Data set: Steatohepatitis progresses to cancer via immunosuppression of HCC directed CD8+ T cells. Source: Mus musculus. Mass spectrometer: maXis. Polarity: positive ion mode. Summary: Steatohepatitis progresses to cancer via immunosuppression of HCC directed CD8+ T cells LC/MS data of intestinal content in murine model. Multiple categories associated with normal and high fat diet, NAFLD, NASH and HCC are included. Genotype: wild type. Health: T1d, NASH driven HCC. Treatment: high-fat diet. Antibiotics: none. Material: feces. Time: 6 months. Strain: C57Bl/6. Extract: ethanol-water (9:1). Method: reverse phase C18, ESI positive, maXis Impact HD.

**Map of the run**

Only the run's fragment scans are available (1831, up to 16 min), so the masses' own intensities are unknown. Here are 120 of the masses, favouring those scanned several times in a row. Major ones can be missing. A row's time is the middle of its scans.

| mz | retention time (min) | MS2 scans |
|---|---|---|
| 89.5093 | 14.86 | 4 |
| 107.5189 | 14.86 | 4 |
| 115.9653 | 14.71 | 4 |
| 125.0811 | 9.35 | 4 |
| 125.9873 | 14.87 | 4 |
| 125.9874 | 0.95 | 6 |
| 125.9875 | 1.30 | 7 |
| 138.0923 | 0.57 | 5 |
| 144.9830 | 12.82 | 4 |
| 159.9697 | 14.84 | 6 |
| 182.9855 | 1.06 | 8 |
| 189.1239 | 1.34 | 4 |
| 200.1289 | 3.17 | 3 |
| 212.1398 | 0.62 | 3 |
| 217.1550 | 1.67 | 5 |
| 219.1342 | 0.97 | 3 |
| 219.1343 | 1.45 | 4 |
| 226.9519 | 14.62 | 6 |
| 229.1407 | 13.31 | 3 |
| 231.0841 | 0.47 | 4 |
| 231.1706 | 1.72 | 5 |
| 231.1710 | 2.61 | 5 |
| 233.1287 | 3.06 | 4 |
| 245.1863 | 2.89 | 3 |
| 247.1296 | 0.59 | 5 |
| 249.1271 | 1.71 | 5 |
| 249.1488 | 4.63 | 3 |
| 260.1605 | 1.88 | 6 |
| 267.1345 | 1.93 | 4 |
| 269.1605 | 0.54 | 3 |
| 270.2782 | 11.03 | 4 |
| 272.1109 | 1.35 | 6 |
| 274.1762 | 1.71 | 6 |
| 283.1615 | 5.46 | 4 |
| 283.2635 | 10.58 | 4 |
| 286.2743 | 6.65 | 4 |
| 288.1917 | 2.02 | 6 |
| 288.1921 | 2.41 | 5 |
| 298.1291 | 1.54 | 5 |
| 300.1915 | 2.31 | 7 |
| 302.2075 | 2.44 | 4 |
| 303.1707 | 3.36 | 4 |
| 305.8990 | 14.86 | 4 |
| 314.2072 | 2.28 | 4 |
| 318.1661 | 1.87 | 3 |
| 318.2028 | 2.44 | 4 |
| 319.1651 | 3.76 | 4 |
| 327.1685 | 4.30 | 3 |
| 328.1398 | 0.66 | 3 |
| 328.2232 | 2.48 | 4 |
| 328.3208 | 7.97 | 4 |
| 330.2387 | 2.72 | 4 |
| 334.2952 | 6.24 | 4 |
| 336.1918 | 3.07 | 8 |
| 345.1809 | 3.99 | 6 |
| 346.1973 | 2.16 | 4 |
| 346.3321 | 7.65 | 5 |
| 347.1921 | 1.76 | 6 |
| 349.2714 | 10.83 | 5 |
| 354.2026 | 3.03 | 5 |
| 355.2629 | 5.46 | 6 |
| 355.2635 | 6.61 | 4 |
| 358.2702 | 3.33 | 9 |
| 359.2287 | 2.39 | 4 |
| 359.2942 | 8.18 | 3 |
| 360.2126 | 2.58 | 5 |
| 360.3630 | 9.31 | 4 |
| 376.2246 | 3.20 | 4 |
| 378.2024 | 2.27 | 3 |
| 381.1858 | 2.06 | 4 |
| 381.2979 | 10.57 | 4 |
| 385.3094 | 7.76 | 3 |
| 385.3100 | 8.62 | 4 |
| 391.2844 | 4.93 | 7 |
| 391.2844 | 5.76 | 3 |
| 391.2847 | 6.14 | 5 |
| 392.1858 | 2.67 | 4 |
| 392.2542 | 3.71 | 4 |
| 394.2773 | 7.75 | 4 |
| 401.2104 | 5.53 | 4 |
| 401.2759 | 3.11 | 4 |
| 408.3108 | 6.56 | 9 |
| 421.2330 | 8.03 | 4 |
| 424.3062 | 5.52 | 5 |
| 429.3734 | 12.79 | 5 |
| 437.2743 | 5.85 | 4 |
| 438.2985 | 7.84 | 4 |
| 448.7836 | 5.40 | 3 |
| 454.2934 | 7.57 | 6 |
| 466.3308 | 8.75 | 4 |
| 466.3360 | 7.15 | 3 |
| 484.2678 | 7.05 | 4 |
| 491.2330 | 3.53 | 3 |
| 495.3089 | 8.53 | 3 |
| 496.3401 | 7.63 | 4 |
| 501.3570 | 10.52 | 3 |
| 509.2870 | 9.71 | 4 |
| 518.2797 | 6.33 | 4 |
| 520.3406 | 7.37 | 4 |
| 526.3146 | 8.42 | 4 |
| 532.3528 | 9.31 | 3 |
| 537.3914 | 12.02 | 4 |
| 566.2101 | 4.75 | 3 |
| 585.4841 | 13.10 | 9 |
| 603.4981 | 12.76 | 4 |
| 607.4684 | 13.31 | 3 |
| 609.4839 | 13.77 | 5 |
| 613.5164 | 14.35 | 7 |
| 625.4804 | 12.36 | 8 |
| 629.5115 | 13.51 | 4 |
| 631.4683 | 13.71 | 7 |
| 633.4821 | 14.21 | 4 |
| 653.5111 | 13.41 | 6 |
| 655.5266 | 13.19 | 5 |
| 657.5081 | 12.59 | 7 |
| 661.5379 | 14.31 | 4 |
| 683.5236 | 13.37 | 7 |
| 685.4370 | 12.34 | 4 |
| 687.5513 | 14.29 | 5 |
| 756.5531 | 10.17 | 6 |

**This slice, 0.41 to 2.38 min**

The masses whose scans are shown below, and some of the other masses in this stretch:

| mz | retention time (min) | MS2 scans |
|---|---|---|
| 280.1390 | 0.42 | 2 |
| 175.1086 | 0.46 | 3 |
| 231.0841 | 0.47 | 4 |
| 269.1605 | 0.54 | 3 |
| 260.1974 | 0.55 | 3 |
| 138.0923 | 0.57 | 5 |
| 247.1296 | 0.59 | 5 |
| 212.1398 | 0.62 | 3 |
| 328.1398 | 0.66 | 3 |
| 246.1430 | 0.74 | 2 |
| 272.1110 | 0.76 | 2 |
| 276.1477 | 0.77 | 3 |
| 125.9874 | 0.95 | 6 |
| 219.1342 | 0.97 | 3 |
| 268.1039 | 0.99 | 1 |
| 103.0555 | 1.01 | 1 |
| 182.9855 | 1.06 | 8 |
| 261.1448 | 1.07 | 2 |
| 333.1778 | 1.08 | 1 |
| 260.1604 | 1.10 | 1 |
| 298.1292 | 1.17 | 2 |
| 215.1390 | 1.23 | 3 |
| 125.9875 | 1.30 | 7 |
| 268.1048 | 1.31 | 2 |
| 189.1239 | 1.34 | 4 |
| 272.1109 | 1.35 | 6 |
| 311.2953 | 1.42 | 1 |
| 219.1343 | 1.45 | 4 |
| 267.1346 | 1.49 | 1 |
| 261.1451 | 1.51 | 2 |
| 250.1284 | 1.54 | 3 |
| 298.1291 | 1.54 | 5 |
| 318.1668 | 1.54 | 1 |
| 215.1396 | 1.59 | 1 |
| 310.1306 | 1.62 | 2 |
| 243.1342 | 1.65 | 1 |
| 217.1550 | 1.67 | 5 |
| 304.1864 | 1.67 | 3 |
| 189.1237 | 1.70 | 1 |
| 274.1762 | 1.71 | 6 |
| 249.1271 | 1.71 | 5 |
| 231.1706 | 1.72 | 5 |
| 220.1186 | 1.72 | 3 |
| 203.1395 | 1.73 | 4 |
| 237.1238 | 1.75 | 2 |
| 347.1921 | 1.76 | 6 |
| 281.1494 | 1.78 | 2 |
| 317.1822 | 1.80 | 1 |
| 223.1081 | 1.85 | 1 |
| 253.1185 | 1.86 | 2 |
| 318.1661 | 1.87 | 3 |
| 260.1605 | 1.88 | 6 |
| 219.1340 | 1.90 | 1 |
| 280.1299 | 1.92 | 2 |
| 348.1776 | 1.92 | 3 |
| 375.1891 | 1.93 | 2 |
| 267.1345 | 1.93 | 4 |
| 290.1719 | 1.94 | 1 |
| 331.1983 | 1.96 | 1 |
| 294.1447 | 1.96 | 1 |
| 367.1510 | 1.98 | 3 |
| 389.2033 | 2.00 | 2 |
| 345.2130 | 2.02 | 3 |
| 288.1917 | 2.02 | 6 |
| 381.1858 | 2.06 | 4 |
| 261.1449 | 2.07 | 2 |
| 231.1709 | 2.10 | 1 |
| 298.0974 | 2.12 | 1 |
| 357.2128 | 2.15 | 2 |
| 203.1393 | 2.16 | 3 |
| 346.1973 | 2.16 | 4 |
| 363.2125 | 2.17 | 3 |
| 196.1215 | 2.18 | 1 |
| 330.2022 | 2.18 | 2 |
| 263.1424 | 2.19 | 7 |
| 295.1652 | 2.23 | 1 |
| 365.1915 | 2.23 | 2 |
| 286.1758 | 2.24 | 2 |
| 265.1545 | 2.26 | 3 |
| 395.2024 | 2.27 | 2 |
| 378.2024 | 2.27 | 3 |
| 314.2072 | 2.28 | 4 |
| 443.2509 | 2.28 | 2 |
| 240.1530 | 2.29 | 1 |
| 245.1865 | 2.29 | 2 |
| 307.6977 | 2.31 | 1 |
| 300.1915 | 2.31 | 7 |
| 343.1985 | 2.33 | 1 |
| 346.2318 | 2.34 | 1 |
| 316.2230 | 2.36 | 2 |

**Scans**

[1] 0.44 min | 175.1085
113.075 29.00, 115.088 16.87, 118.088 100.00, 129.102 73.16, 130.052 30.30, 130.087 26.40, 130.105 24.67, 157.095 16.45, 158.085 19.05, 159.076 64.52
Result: Precursor loses CH3NO to 130.087, C2H7N to 130.052, C2H4O2 to 115.088. Low-mass fragments fit 130.087 C6H12NO2+, 118.088 C5H12NO2+, 115.088 C5H11N2O+. No confident formula. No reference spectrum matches.

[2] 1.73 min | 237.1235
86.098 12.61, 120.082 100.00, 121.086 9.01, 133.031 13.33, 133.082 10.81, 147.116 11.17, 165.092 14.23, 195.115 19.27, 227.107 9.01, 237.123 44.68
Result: Likely formula C12H16N2O3 ([M+H]+, ion C12H17N2O3+). Estimated probability 0.83. Likely class: Carboxylic acids and derivatives.
Annotated peaks: 237.123 = C12H17N2O3+ precursor; 195.115 = C10H15N2O2+; 165.092 = C10H13O2+; 120.082 = C8H10N+

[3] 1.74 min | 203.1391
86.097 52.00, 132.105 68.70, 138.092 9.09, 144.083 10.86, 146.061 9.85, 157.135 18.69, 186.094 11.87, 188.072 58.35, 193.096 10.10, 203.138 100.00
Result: Precursor loses CH2O2 to 157.135. Low-mass fragments fit 86.097 C5H12N+. No confident formula. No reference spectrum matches.

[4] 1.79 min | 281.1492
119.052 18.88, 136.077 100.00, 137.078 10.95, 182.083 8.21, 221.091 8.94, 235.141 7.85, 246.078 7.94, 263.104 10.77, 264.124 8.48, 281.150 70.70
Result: Likely formula C14H20N2O4 ([M+H]+, ion C14H21N2O4+). Estimated probability 0.89. Likely class: Carboxylic acids and derivatives.
Annotated peaks: 281.150 = C14H21N2O4+ precursor; 264.124 = C14H18NO4+; 182.083 = C9H12NO3+; 136.077 = C8H10NO+
Structure candidates for C14H20N2O4 [M+H]+, most likely first: Tyrosyl-Valine, CC(C)C(NC(=O)C(N)Cc1ccc(O)cc1)C(=O)O 0.12; CCCC(NC(=O)C(N)Cc1ccc(O)cc1)C(=O)O (in silico) 0.03; something else 0.85

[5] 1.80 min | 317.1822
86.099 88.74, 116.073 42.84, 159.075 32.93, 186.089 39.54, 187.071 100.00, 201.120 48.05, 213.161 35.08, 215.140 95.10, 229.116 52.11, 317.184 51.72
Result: Composition C13H25N4O5+; not identified further. A better scan would help confirm this.

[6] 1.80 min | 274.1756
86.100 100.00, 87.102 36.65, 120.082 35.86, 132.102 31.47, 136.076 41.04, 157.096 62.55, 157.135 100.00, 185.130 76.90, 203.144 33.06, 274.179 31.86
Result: Composition C12H24N3O4+; not identified further. A better scan would help confirm this.

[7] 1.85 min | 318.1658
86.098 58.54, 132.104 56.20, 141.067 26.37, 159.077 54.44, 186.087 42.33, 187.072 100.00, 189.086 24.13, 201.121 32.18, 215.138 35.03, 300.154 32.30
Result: Composition C13H24N3O6+; not identified further. A better scan would help confirm this.

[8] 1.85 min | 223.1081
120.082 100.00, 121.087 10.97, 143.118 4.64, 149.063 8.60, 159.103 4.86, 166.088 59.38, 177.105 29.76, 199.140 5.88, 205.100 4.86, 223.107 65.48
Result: Precursor loses CH2O2 to 177.105. Ranked ion formulas (unconfirmed): C11H15N2O3+ 0.69. Top candidate: [M+H]+ of C11H14N2O3. Assuming C11H15N2O3+: assigned product ions: 166.088 C9H12NO2+, 120.082 C8H10N+. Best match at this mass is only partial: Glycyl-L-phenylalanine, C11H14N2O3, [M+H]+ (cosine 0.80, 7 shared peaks).

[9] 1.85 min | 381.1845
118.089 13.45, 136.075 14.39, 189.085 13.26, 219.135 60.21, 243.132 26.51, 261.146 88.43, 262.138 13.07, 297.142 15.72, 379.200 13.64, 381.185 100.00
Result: No confident formula. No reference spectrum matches.

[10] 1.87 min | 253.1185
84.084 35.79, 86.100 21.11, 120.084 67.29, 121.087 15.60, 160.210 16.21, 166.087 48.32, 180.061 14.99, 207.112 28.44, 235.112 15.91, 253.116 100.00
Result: No confident formula. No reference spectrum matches.

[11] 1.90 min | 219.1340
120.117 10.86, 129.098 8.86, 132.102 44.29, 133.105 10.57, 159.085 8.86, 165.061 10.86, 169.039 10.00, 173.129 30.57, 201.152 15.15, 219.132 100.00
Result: Precursor loses CH2O2 to 173.129. No confident formula. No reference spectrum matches.

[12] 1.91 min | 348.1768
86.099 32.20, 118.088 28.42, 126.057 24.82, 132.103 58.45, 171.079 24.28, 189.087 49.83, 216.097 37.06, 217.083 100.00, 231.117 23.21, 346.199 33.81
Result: No confident formula. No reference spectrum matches.

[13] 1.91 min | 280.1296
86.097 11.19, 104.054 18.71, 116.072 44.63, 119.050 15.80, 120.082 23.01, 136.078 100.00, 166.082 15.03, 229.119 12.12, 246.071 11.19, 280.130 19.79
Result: Best ion formula, uncertain: C13H18N3O4+. A better scan would help confirm this.

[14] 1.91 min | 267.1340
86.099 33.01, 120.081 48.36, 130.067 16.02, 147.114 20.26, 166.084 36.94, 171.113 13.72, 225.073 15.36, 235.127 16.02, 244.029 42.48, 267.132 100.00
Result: Low-mass fragments fit 147.114 C6H15N2O2+, 130.067 C9H8N+. No confident formula. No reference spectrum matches.

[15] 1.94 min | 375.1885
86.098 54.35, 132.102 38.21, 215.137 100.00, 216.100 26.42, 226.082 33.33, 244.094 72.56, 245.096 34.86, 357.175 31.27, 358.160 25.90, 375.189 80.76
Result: Best ion formula, uncertain: C15H27N4O7+. Estimated probability 0.58.
Annotated peaks: 375.189 = C15H27N4O7+ precursor; 244.094 = C9H14N3O5+; 216.100 = C8H14N3O4+; 132.102 = C6H14NO2+; 86.098 = C5H12N+

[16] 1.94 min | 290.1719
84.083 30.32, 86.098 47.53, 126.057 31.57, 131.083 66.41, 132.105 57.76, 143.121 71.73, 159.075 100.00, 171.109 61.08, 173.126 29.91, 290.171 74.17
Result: Low-mass fragments fit 126.057 C6H8NO2+. No confident formula. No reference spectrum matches.

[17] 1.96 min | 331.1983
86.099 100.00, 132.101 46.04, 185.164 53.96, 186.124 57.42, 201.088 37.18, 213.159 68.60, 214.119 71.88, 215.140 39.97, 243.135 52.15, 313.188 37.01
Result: Composition C14H27N4O5+; not identified further. A better scan would help confirm this.

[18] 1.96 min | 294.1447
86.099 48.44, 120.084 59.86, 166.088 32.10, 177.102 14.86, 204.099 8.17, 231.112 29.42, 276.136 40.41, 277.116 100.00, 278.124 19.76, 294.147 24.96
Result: Likely formula C14H19N3O4 ([M+H]+, ion C14H20N3O4+).

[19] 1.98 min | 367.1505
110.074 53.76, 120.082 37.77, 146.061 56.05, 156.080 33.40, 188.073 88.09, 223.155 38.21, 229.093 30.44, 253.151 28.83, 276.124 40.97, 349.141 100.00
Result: Likely formula C17H22N2O7 ([M+H]+, ion C17H23N2O7+). Estimated probability 0.83.
Annotated peaks: 349.141 = C17H21N2O6+; 276.124 = C15H18NO4+; 188.073 = C11H10NO2+; 146.061 = C9H8NO+; 120.082 = C8H10N+
Structure candidates for C17H22N2O7 [M+H]+, most likely first: N-(1-Deoxy-1-fructosyl)tryptophan, O=C(O)C(Cc1c[nH]c2ccccc12)NCC1(O)OC(CO)C(O)C1O 0.20; O=C(O)C(Cc1c[nH]c2ccccc12)NCC(=O)C(O)C(O)C(O)CO 0.15; something else 0.65

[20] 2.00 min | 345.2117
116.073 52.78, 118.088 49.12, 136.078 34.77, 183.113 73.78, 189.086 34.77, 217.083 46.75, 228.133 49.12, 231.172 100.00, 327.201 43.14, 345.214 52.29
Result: Best ion formula, uncertain: C15H29N4O5+. A better scan would help confirm this.

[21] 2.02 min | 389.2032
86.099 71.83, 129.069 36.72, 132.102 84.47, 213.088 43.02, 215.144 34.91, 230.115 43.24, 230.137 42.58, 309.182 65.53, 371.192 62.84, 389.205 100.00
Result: Best ion formula, uncertain: C16H29N4O7+.

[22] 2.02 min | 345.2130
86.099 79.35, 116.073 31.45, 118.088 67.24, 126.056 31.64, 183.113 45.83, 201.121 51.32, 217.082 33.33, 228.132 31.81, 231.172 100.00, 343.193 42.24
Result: Likely formula C15H28N4O5 ([M+H]+, ion C15H29N4O5+). Estimated probability 0.82.
Annotated peaks: 231.172 = C11H23N2O3+; 217.082 = C8H13N2O5+; 183.113 = C9H15N2O2+; 126.056 = C6H8NO2+; 118.088 = C5H12NO2+

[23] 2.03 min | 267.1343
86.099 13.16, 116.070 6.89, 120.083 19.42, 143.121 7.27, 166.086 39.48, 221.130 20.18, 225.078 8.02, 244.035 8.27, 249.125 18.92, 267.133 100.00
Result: Precursor loses H2O to 249.125, CH2O2 to 221.130. No confident formula. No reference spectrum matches.

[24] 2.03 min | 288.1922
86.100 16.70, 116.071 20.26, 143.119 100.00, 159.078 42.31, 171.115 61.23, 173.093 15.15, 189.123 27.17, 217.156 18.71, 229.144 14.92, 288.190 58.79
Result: Low-mass fragments fit 173.093 C7H13N2O3+, 159.078 C6H11N2O3+, 143.119 C7H15N2O+, 116.071 C5H10NO2+. No confident formula. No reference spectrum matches.

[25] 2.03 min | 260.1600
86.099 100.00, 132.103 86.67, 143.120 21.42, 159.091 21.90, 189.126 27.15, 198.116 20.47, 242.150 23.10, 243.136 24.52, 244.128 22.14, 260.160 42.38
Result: Likely formula C11H21N3O4 ([M+H]+, ion C11H22N3O4+).

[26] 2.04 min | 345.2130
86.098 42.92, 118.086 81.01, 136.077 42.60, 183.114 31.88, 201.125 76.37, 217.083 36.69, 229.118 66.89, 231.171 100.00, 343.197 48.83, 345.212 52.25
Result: Ranked ion formulas (unconfirmed): C15H29N4O5+ 0.75. Top candidate: [M+H]+ of C15H28N4O5. Assuming C15H29N4O5+: fragments: 231.171 C11H23N2O3+, 217.083 C8H13N2O5+, 201.125 C9H17N2O3+, 183.114 C9H15N2O2+, 136.077 C8H10NO+, 118.086 C5H12NO2+. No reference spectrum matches.

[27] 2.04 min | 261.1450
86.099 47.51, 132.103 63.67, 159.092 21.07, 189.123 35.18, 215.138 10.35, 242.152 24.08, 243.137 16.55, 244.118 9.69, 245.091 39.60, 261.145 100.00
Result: Likely formula C11H20N2O5 ([M+H]+, ion C11H21N2O5+).

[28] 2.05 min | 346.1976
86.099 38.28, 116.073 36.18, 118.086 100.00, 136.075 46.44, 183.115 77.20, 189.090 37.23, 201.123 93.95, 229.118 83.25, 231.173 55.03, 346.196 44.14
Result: Best ion formula, uncertain: C15H28N3O6+.

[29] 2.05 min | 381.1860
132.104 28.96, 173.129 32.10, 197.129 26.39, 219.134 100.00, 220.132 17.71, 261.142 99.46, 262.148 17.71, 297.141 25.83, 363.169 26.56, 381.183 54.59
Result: Precursor loses C6H10O5 to 219.134. Low-mass fragments fit 132.104 C6H14NO2+. No confident formula. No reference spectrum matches.

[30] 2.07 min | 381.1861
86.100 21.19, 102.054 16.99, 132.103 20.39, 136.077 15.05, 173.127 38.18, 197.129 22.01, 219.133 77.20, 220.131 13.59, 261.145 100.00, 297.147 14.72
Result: Precursor loses C6H10O5 to 219.133. Low-mass fragments fit 132.103 C6H14NO2+. No confident formula. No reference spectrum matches.

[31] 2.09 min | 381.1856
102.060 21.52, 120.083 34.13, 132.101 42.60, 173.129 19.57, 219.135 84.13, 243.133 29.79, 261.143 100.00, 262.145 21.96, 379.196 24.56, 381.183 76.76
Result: Precursor loses C6H10O5 to 219.135. No confident formula. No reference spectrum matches.

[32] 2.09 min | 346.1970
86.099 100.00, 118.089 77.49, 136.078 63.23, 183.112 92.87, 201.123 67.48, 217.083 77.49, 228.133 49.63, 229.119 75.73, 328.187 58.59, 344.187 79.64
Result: Best ion formula, uncertain: C15H28N3O6+. A better scan would help confirm this.

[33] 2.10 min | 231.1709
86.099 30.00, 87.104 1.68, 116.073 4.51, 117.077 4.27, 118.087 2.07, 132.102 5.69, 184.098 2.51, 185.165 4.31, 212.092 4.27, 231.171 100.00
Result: Composition C11H23N2O3+; not identified further. A better scan would help confirm this.

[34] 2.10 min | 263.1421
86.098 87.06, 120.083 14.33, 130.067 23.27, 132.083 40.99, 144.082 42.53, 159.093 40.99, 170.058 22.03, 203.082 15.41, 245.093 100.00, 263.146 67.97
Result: Composition C11H23N2O3S+; not identified further. A better scan would help confirm this.

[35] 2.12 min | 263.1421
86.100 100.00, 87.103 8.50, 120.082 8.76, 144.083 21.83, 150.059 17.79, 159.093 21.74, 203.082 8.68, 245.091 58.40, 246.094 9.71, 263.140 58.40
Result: No confident formula. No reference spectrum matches.

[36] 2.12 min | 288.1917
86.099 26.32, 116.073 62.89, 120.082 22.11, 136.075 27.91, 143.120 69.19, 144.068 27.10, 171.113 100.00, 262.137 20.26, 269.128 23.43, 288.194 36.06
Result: Best ion formula, uncertain: C13H26N3O4+. A better scan would help confirm this.

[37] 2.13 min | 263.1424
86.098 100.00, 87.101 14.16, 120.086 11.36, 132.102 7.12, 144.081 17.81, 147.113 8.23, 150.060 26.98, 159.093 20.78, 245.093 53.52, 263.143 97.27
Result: No confident formula. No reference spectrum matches.

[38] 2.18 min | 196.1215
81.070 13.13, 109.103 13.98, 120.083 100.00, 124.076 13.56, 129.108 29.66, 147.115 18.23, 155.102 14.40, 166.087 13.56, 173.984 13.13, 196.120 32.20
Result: No confident formula. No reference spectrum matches.

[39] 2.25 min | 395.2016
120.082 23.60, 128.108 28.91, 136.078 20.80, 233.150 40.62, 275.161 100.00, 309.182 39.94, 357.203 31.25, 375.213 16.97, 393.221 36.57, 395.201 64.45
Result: Precursor loses C6H10O5 to 233.150. Low-mass fragments fit 128.108 C7H14NO+, 120.082 C8H10N+. No confident formula. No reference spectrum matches.

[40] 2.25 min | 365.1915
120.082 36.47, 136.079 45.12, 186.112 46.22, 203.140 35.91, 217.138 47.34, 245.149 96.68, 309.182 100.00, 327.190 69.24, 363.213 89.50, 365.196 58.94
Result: Precursor loses C6H10O5 to 203.140. Low-mass fragments fit 120.082 C8H10N+. No confident formula. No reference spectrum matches.

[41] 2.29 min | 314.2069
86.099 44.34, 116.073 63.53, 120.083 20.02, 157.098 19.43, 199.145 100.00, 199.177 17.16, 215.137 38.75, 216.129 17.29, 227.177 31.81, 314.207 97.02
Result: No confident formula. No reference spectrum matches.

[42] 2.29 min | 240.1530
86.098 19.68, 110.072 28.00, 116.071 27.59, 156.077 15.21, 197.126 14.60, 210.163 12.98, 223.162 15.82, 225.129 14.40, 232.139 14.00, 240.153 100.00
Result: No confident formula. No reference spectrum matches.

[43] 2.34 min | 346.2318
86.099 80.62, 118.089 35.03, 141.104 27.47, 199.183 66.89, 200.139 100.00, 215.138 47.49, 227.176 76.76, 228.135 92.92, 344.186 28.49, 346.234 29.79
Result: Best ion formula, uncertain: C16H32N3O5+.

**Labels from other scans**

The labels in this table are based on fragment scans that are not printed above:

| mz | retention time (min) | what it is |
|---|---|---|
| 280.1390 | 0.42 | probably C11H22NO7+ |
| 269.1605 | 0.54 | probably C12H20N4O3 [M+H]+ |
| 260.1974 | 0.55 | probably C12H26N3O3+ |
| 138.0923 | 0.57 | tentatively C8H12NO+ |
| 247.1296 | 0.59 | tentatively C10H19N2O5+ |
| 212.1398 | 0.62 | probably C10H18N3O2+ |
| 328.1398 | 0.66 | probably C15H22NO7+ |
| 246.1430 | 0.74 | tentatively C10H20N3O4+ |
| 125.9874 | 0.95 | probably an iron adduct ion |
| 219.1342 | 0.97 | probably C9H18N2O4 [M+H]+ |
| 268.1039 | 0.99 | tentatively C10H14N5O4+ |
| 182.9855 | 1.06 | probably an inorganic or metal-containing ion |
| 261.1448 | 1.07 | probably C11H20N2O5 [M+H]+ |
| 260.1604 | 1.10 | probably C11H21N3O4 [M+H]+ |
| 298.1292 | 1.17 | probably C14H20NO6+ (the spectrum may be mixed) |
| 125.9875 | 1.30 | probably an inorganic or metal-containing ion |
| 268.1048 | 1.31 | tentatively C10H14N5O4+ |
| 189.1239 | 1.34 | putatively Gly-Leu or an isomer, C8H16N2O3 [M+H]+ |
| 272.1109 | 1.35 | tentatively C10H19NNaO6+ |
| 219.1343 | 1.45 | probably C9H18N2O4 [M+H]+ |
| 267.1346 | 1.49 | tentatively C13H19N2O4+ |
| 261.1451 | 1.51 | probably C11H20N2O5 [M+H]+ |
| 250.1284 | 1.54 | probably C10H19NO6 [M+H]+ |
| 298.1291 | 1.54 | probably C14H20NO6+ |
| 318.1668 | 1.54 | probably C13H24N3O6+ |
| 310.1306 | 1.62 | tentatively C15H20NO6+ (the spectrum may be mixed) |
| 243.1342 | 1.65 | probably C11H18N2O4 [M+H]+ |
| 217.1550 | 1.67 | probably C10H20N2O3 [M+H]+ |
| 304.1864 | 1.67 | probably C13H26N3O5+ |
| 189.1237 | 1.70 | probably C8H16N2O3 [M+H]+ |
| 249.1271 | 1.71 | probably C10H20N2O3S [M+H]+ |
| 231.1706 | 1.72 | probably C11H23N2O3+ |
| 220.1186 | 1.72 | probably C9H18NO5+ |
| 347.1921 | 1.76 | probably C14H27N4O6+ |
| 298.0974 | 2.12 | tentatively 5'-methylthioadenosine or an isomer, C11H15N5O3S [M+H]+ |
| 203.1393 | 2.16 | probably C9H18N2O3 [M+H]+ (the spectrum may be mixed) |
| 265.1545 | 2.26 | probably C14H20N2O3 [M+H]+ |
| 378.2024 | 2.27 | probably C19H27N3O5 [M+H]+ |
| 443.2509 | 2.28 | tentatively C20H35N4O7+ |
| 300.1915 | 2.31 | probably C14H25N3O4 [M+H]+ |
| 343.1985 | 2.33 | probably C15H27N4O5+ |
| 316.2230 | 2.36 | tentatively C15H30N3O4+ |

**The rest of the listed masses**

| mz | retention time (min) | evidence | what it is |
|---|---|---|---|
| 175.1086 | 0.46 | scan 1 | unassigned |
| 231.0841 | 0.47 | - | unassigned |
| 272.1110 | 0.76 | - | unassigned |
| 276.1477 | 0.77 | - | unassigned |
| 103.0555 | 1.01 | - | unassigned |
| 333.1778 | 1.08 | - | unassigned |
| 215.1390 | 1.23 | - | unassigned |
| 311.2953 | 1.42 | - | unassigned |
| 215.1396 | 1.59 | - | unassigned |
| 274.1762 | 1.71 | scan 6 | probably C12H24N3O4+ |
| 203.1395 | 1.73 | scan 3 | unassigned |
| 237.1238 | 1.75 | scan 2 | probably C12H16N2O3 [M+H]+ |
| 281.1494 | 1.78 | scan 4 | probably C14H20N2O4 [M+H]+ |
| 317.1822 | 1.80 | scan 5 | probably C13H25N4O5+ |
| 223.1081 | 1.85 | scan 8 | unassigned |
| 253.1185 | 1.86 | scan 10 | unassigned |
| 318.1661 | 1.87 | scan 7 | probably C13H24N3O6+ |
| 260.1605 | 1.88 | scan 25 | probably C11H21N3O4 [M+H]+ |
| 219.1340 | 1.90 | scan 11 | unassigned |
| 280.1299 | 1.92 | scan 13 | tentatively C13H18N3O4+ |
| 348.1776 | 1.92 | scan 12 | unassigned |
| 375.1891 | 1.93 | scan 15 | tentatively C15H27N4O7+ |
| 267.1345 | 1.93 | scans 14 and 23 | unassigned |
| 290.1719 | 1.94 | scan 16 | unassigned |
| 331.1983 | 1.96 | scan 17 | probably C14H27N4O5+ |
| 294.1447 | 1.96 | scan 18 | probably C14H19N3O4 [M+H]+ |
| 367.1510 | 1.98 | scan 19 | probably C17H22N2O7 [M+H]+ |
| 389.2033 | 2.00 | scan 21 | tentatively C16H29N4O7+ |
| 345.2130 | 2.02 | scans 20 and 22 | probably C15H28N4O5 [M+H]+ |
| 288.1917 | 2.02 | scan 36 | tentatively C13H26N3O4+ |
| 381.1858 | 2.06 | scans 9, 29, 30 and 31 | unassigned |
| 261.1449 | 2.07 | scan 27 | probably C11H20N2O5 [M+H]+ |
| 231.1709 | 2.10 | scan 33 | probably C11H23N2O3+ |
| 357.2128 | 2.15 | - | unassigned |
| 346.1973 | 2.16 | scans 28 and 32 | tentatively C15H28N3O6+ |
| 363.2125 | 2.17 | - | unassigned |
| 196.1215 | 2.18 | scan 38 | unassigned |
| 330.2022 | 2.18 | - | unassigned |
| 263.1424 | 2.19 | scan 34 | probably C11H23N2O3S+ |
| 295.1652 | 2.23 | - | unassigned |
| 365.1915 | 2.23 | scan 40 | unassigned |
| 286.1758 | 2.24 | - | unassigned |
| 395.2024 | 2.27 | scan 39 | unassigned |
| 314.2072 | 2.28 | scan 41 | unassigned |
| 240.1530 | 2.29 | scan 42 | unassigned |
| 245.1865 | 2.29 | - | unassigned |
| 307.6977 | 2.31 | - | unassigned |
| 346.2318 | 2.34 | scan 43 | tentatively C16H32N3O5+ |